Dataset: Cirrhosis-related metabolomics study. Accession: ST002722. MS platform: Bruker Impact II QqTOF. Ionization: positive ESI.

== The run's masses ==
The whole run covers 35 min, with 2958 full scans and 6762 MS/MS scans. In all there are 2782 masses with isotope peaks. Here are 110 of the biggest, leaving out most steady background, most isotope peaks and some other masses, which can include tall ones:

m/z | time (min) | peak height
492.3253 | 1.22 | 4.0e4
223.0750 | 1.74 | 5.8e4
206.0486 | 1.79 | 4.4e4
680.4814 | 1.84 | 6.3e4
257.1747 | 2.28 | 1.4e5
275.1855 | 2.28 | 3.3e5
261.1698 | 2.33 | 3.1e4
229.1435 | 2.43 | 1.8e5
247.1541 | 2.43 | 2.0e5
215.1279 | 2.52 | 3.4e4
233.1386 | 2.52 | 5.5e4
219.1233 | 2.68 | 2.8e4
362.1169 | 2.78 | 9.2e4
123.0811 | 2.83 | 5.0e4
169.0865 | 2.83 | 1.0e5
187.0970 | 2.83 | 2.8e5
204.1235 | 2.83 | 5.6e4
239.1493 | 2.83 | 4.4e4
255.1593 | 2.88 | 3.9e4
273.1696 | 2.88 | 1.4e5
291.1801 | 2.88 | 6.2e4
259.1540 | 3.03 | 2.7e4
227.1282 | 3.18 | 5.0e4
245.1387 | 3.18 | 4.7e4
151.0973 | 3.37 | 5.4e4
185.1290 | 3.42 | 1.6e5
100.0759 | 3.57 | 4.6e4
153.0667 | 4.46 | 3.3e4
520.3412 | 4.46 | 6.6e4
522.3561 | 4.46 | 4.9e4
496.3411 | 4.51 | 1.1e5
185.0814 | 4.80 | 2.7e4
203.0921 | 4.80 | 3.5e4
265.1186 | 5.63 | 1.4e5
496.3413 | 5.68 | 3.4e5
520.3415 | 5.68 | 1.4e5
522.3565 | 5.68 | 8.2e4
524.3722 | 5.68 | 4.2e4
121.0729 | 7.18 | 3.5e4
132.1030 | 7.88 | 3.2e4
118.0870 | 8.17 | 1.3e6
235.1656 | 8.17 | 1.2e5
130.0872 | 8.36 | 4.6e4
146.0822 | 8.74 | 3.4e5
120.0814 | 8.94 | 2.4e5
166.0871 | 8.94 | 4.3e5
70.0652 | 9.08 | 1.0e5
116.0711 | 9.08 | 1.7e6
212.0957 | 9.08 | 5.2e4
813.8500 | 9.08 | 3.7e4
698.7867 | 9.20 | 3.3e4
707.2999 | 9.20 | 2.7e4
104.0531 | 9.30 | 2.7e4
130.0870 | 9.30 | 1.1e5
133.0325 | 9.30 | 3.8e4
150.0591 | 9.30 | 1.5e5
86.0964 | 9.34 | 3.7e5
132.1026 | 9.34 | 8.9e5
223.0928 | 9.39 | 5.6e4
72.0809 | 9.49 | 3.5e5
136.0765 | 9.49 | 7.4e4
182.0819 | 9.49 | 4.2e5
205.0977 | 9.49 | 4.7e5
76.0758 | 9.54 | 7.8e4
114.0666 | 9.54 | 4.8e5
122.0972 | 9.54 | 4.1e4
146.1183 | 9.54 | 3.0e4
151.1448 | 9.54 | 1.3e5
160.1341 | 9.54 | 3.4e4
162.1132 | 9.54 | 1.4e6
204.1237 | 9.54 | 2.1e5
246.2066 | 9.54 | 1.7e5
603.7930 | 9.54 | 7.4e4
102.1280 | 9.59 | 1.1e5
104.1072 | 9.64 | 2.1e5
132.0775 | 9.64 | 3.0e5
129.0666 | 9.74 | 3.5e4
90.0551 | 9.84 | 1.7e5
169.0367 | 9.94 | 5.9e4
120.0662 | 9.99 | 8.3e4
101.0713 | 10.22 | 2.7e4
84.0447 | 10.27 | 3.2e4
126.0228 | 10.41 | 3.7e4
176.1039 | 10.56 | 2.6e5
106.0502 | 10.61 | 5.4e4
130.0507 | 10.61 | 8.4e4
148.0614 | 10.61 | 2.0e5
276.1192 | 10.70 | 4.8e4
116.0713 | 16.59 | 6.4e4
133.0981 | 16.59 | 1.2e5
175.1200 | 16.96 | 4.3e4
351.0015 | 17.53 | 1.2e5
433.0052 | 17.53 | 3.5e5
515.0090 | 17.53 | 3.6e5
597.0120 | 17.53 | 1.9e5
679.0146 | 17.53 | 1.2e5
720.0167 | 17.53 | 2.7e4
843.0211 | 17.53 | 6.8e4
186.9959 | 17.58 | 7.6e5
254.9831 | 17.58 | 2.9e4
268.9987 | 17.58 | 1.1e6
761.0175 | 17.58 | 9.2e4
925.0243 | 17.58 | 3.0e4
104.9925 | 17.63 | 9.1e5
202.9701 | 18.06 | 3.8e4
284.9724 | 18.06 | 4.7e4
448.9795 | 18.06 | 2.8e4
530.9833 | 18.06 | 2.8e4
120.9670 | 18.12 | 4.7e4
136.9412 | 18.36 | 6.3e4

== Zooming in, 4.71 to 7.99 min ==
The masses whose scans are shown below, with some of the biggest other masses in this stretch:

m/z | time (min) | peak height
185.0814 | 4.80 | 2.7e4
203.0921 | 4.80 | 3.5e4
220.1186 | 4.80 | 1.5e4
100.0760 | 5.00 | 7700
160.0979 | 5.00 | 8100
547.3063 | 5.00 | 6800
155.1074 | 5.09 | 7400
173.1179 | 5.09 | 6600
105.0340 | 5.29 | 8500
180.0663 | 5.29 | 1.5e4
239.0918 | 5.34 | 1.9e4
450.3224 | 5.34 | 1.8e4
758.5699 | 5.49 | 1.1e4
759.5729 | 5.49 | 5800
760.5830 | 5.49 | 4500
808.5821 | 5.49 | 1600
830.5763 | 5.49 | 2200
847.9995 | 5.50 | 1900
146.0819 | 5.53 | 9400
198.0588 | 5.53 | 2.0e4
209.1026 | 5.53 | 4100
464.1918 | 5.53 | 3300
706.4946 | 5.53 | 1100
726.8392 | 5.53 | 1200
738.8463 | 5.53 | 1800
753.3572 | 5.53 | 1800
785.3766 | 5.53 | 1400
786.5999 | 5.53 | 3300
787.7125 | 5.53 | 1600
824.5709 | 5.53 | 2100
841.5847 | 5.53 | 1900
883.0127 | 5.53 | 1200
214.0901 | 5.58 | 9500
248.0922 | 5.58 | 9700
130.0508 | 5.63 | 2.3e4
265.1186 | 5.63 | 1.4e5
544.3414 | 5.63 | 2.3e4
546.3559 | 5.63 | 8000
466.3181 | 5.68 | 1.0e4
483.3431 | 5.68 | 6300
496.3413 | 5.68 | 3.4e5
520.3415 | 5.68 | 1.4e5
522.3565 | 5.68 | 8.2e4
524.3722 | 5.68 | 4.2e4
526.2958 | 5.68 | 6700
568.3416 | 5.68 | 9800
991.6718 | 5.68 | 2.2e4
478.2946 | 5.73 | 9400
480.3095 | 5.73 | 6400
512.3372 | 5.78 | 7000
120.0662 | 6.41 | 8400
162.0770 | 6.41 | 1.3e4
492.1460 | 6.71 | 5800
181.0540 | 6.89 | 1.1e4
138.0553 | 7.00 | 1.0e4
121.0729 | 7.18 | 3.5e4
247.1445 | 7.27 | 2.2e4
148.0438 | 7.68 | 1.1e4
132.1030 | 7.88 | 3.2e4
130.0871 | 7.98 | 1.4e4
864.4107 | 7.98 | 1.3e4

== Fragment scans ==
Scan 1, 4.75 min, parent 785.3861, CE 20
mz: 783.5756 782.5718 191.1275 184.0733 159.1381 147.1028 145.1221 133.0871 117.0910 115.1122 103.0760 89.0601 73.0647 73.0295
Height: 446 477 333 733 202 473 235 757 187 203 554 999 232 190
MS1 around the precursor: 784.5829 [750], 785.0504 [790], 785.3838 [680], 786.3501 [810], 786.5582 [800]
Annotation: Small ions: 89.0601 C4H9O2+, 73.0295 C3H5O2+. Commonly read as 89.0601 (polyethylene glycol unit), though other structures fit. The spectrum may be mixed.

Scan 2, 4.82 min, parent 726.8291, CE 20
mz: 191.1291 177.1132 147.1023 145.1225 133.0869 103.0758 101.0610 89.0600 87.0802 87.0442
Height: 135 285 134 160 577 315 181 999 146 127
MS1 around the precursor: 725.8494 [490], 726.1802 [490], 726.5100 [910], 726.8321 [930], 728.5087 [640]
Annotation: Small ions: 89.0600 C4H9O2+, 87.0442 C4H7O2+. Commonly read as 89.0600 (polyethylene glycol unit), though other structures fit. The spectrum may be mixed.

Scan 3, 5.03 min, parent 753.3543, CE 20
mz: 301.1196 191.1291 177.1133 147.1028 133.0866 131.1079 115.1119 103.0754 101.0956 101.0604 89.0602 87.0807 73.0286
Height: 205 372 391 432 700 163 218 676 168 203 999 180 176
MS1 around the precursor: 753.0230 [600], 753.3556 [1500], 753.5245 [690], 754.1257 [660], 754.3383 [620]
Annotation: Small ions: 89.0602 C4H9O2+, 73.0286 C3H5O2+. Commonly read as 89.0602 (polyethylene glycol unit), though other structures fit. The spectrum may be mixed.

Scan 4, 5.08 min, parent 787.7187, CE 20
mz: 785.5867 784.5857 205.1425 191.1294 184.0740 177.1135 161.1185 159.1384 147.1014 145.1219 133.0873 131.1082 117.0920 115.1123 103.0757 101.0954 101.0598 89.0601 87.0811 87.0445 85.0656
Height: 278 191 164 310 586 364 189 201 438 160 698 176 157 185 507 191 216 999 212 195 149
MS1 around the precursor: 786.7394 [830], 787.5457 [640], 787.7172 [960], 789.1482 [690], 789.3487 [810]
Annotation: Small ions: 89.0601 C4H9O2+, 87.0445 C4H7O2+. Commonly read as 89.0601 (polyethylene glycol unit), though other structures fit. The spectrum may be mixed.

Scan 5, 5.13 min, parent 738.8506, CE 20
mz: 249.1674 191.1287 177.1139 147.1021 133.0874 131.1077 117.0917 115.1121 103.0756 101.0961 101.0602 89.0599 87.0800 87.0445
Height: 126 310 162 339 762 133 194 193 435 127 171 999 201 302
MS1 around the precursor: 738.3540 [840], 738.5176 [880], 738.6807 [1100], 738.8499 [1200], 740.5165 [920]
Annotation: Small ions: 89.0599 C4H9O2+, 87.0445 C4H7O2+. Commonly read as 89.0599 (polyethylene glycol unit), though other structures fit. The spectrum may be mixed.

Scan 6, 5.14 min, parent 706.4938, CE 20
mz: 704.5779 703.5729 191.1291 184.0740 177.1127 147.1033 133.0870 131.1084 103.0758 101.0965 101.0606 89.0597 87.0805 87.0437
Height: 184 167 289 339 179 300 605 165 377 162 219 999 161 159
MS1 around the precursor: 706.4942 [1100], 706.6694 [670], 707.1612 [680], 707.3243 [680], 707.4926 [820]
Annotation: Small ions: 89.0597 C4H9O2+, 87.0437 C4H7O2+. Commonly read as 89.0597 (polyethylene glycol unit), though other structures fit. Formula candidates: C40H68NO9+, score 0.09. The spectrum may be mixed.

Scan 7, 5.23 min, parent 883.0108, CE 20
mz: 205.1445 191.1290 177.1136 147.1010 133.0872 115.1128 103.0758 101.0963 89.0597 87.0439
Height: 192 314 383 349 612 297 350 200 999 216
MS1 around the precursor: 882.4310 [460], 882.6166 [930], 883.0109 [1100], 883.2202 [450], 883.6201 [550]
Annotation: Small ions: 89.0597 C4H9O2+, 87.0439 C4H7O2+. Commonly read as 89.0597 (polyethylene glycol unit), though other structures fit. The spectrum may be mixed.

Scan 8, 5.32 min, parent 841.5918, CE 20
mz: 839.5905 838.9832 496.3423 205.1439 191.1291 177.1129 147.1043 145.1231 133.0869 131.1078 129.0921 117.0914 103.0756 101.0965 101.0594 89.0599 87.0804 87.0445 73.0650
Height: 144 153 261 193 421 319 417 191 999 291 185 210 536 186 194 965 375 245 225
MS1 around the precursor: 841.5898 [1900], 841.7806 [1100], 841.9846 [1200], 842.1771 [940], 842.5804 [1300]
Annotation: Small ions: 89.0599 C4H9O2+, 87.0445 C4H7O2+. Commonly read as 89.0599 (polyethylene glycol unit), though other structures fit. The spectrum may be mixed.

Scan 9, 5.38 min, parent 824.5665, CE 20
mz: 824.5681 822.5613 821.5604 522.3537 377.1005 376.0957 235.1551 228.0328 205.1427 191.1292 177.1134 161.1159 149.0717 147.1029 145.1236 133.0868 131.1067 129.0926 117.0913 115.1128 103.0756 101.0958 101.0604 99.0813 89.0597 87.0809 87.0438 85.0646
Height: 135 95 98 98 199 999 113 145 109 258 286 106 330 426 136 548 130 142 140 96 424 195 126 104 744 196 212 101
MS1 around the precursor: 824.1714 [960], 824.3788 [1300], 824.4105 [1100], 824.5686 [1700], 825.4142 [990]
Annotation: Small ions: 89.0597 C4H9O2+, 87.0438 C4H7O2+. Commonly read as 89.0597 (polyethylene glycol unit), though other structures fit. The spectrum may be mixed.

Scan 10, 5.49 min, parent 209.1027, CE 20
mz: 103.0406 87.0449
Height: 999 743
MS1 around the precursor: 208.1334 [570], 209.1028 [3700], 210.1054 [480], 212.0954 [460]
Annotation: The ion is C8H17O6+. Confidence 0.99.
Assigned peaks: 103.0406 = C4H7O3+; 87.0449 = C4H7O2+

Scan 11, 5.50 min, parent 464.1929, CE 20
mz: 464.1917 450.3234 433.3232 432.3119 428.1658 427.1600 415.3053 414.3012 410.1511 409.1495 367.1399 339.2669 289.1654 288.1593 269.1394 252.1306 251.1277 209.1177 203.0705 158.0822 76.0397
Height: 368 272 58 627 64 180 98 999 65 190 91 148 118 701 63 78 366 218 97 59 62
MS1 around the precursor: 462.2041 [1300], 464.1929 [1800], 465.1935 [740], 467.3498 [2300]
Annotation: Neutral losses: C6H8O6 to 288.1593. Small ions: 76.0397 C2H6NO2+.

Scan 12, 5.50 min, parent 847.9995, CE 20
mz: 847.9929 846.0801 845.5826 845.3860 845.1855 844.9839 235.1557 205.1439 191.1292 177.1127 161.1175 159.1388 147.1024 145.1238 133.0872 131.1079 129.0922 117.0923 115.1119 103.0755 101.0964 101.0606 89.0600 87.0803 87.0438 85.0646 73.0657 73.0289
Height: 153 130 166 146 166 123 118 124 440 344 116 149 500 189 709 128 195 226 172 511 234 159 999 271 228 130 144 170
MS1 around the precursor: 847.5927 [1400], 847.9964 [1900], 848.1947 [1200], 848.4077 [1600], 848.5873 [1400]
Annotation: Small ions: 89.0600 C4H9O2+, 87.0438 C4H7O2+, 73.0289 C3H5O2+. Commonly read as 89.0600 (polyethylene glycol unit), though other structures fit. The spectrum may be mixed.

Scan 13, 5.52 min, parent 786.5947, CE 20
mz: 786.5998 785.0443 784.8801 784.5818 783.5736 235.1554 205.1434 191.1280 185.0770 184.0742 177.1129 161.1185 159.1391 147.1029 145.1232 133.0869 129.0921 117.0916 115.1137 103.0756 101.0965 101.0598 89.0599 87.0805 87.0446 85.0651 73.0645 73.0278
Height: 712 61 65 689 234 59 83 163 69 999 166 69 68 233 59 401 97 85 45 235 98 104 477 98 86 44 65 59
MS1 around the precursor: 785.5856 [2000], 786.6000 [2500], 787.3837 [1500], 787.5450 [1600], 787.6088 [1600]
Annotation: Small ions: 89.0599 C4H9O2+, 87.0446 C4H7O2+, 73.0278 C3H5O2+. Commonly read as 89.0599 (polyethylene glycol unit), though other structures fit. The spectrum may be mixed.

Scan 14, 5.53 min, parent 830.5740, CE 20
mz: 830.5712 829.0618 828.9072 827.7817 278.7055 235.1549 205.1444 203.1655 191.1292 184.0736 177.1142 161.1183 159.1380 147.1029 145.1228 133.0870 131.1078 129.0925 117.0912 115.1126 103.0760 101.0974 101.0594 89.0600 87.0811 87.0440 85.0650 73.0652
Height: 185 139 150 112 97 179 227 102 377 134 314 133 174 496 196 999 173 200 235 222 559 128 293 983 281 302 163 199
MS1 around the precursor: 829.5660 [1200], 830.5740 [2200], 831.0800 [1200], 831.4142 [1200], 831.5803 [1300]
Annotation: Small ions: 89.0600 C4H9O2+, 87.0440 C4H7O2+. Commonly read as 89.0600 (polyethylene glycol unit), though other structures fit. The spectrum may be mixed.

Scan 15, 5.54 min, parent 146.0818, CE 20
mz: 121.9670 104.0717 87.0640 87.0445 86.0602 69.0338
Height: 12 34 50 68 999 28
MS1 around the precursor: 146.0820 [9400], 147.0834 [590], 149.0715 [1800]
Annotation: Neutral formula C6H11NO3 ([M+H]+); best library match 4-acetamidobutanoate, SMILES CC(=O)NCCCC(=O)O. Class: Organic acids and derivatives / Carboxylic acids and derivatives.
Assigned peaks: 104.0717 = C4H10NO2+ (loss of C2H2O); 87.0445 = C4H7O2+ from *CCCC(=O)O; 86.0602 = C4H8NO+ from *CCNC(C)=O; 69.0338 = C4H5O+ (loss of C2H7NO2)

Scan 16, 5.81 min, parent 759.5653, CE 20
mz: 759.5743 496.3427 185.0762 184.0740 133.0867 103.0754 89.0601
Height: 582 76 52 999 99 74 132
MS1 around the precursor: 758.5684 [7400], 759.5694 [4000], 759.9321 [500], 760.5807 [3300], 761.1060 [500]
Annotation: Small ions: 89.0601 C4H9O2+. Formula candidates: C41H80N2O8P+, score 0.09.

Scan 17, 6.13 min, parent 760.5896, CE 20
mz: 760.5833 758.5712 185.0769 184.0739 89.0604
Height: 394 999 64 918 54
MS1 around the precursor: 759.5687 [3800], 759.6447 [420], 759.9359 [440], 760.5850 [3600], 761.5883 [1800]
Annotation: The ion is C42H83NO8P+.

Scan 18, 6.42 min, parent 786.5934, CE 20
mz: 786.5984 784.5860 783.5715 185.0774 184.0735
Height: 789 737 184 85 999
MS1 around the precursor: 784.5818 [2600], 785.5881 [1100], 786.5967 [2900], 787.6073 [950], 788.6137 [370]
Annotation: Ion formula probably C44H85NO8P+. Confidence 0.74. Likely class: Glycerophospholipids. A better scan would help confirm this.
Assigned peaks: 786.5984 = precursor; 184.0735 = C5H15NO4P+

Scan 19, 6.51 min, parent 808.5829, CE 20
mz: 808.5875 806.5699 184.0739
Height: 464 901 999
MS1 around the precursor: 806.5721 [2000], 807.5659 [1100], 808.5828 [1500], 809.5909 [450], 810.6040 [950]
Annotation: Ion formula probably C44H84NNaO8P+. Confidence 0.80. Likely class: Glycerophospholipids. This ion alone may not settle the call.

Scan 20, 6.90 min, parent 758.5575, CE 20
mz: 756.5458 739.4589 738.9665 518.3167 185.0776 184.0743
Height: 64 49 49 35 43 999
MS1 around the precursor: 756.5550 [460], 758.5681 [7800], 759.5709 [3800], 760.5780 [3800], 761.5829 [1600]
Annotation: Formula candidates: C43H77NNaO8+, score 0.09.

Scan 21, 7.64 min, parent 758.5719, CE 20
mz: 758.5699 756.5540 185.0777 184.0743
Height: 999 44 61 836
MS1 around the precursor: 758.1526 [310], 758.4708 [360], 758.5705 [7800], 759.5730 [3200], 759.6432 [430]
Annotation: [M+H]+ of PC 34:2, C42H80NO8P. Confidence 0.97.
Assigned peaks: 758.5699 = precursor; 184.0743 = C5H15NO4P+

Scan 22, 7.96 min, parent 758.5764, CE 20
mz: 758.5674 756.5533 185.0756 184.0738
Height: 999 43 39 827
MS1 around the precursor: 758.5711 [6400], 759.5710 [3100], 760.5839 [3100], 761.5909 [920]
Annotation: [M+H]+ of PC 34:2, C42H80NO8P. Confidence 0.97.
Assigned peaks: 758.5674 = precursor; 184.0738 = C5H15NO4P+

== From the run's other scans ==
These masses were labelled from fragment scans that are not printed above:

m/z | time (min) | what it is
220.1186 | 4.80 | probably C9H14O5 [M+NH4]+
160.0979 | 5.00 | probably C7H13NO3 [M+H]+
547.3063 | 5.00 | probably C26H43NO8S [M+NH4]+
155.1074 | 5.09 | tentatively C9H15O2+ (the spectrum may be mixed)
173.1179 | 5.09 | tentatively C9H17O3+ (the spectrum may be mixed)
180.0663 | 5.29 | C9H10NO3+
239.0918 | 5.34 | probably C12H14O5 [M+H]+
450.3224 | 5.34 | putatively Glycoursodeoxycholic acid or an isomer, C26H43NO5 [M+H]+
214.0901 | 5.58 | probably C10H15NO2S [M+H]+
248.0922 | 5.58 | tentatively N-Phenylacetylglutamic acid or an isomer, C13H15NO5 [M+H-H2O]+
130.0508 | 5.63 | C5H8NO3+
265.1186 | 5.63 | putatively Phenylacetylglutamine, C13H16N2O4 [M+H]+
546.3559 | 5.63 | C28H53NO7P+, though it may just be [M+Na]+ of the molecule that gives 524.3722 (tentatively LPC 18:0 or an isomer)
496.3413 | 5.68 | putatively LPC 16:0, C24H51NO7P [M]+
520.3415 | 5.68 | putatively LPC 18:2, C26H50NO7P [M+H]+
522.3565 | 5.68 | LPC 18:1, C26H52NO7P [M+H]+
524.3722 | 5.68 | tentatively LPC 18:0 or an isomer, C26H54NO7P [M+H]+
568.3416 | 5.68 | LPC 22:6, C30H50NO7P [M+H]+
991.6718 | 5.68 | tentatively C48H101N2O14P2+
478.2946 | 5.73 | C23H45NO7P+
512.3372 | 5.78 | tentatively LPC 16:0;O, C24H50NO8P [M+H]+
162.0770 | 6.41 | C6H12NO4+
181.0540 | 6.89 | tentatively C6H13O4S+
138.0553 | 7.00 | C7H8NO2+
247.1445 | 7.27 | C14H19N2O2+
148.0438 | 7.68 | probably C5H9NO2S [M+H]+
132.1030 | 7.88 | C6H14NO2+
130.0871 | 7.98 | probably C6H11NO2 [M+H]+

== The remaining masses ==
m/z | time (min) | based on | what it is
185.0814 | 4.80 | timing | probably [M+H-H2O]+ of the molecule that gives 220.1186 (C9H14O5)
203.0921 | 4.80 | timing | probably [M+H]+ of the molecule that gives 220.1186 (C9H14O5)
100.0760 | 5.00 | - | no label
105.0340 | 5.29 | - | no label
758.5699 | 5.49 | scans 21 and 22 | PC 34:2, C42H80NO8P [M+H]+
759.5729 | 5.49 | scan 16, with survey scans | probably an isotope peak of 758.5699
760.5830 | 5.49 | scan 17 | probably C42H83NO8P+
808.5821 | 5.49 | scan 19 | tentatively C44H84NNaO8P+
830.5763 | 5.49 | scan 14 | no label
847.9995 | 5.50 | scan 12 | no label
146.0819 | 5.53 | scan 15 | putatively 4-acetamidobutanoate, C6H11NO3 [M+H]+
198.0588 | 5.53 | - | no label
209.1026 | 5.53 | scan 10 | C8H17O6+
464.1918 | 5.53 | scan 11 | no label
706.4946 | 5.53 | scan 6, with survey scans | probably an isotope peak of 704.4929
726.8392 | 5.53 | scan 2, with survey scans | probably an isotope peak of 726.5057
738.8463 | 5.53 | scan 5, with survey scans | probably an isotope peak of 738.5152
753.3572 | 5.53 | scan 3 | no label
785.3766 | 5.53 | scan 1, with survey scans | probably an isotope peak of 784.3846
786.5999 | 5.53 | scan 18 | tentatively C44H85NO8P+
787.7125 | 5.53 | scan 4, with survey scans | probably an isotope peak of 787.0507
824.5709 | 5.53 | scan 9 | no label
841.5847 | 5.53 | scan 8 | no label
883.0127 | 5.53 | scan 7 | no label
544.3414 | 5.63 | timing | probably [M+Na]+ of the molecule that gives 522.3565 (LPC 18:1)
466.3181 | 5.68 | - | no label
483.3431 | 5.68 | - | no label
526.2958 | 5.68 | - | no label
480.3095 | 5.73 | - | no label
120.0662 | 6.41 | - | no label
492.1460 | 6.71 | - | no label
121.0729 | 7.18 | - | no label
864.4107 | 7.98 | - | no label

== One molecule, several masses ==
- At 4.80 min, 3 masses probably come from one molecule, C9H14O5: 220.1186 [M+NH4]+, 203.0921 [M+H]+ and 185.0814 [M+H-H2O]+.
- At 5.68 min, 2 masses probably come from one molecule, LPC 18:1 (C26H52NO7P): 522.3565 [M+H]+ and 544.3414 [M+Na]+.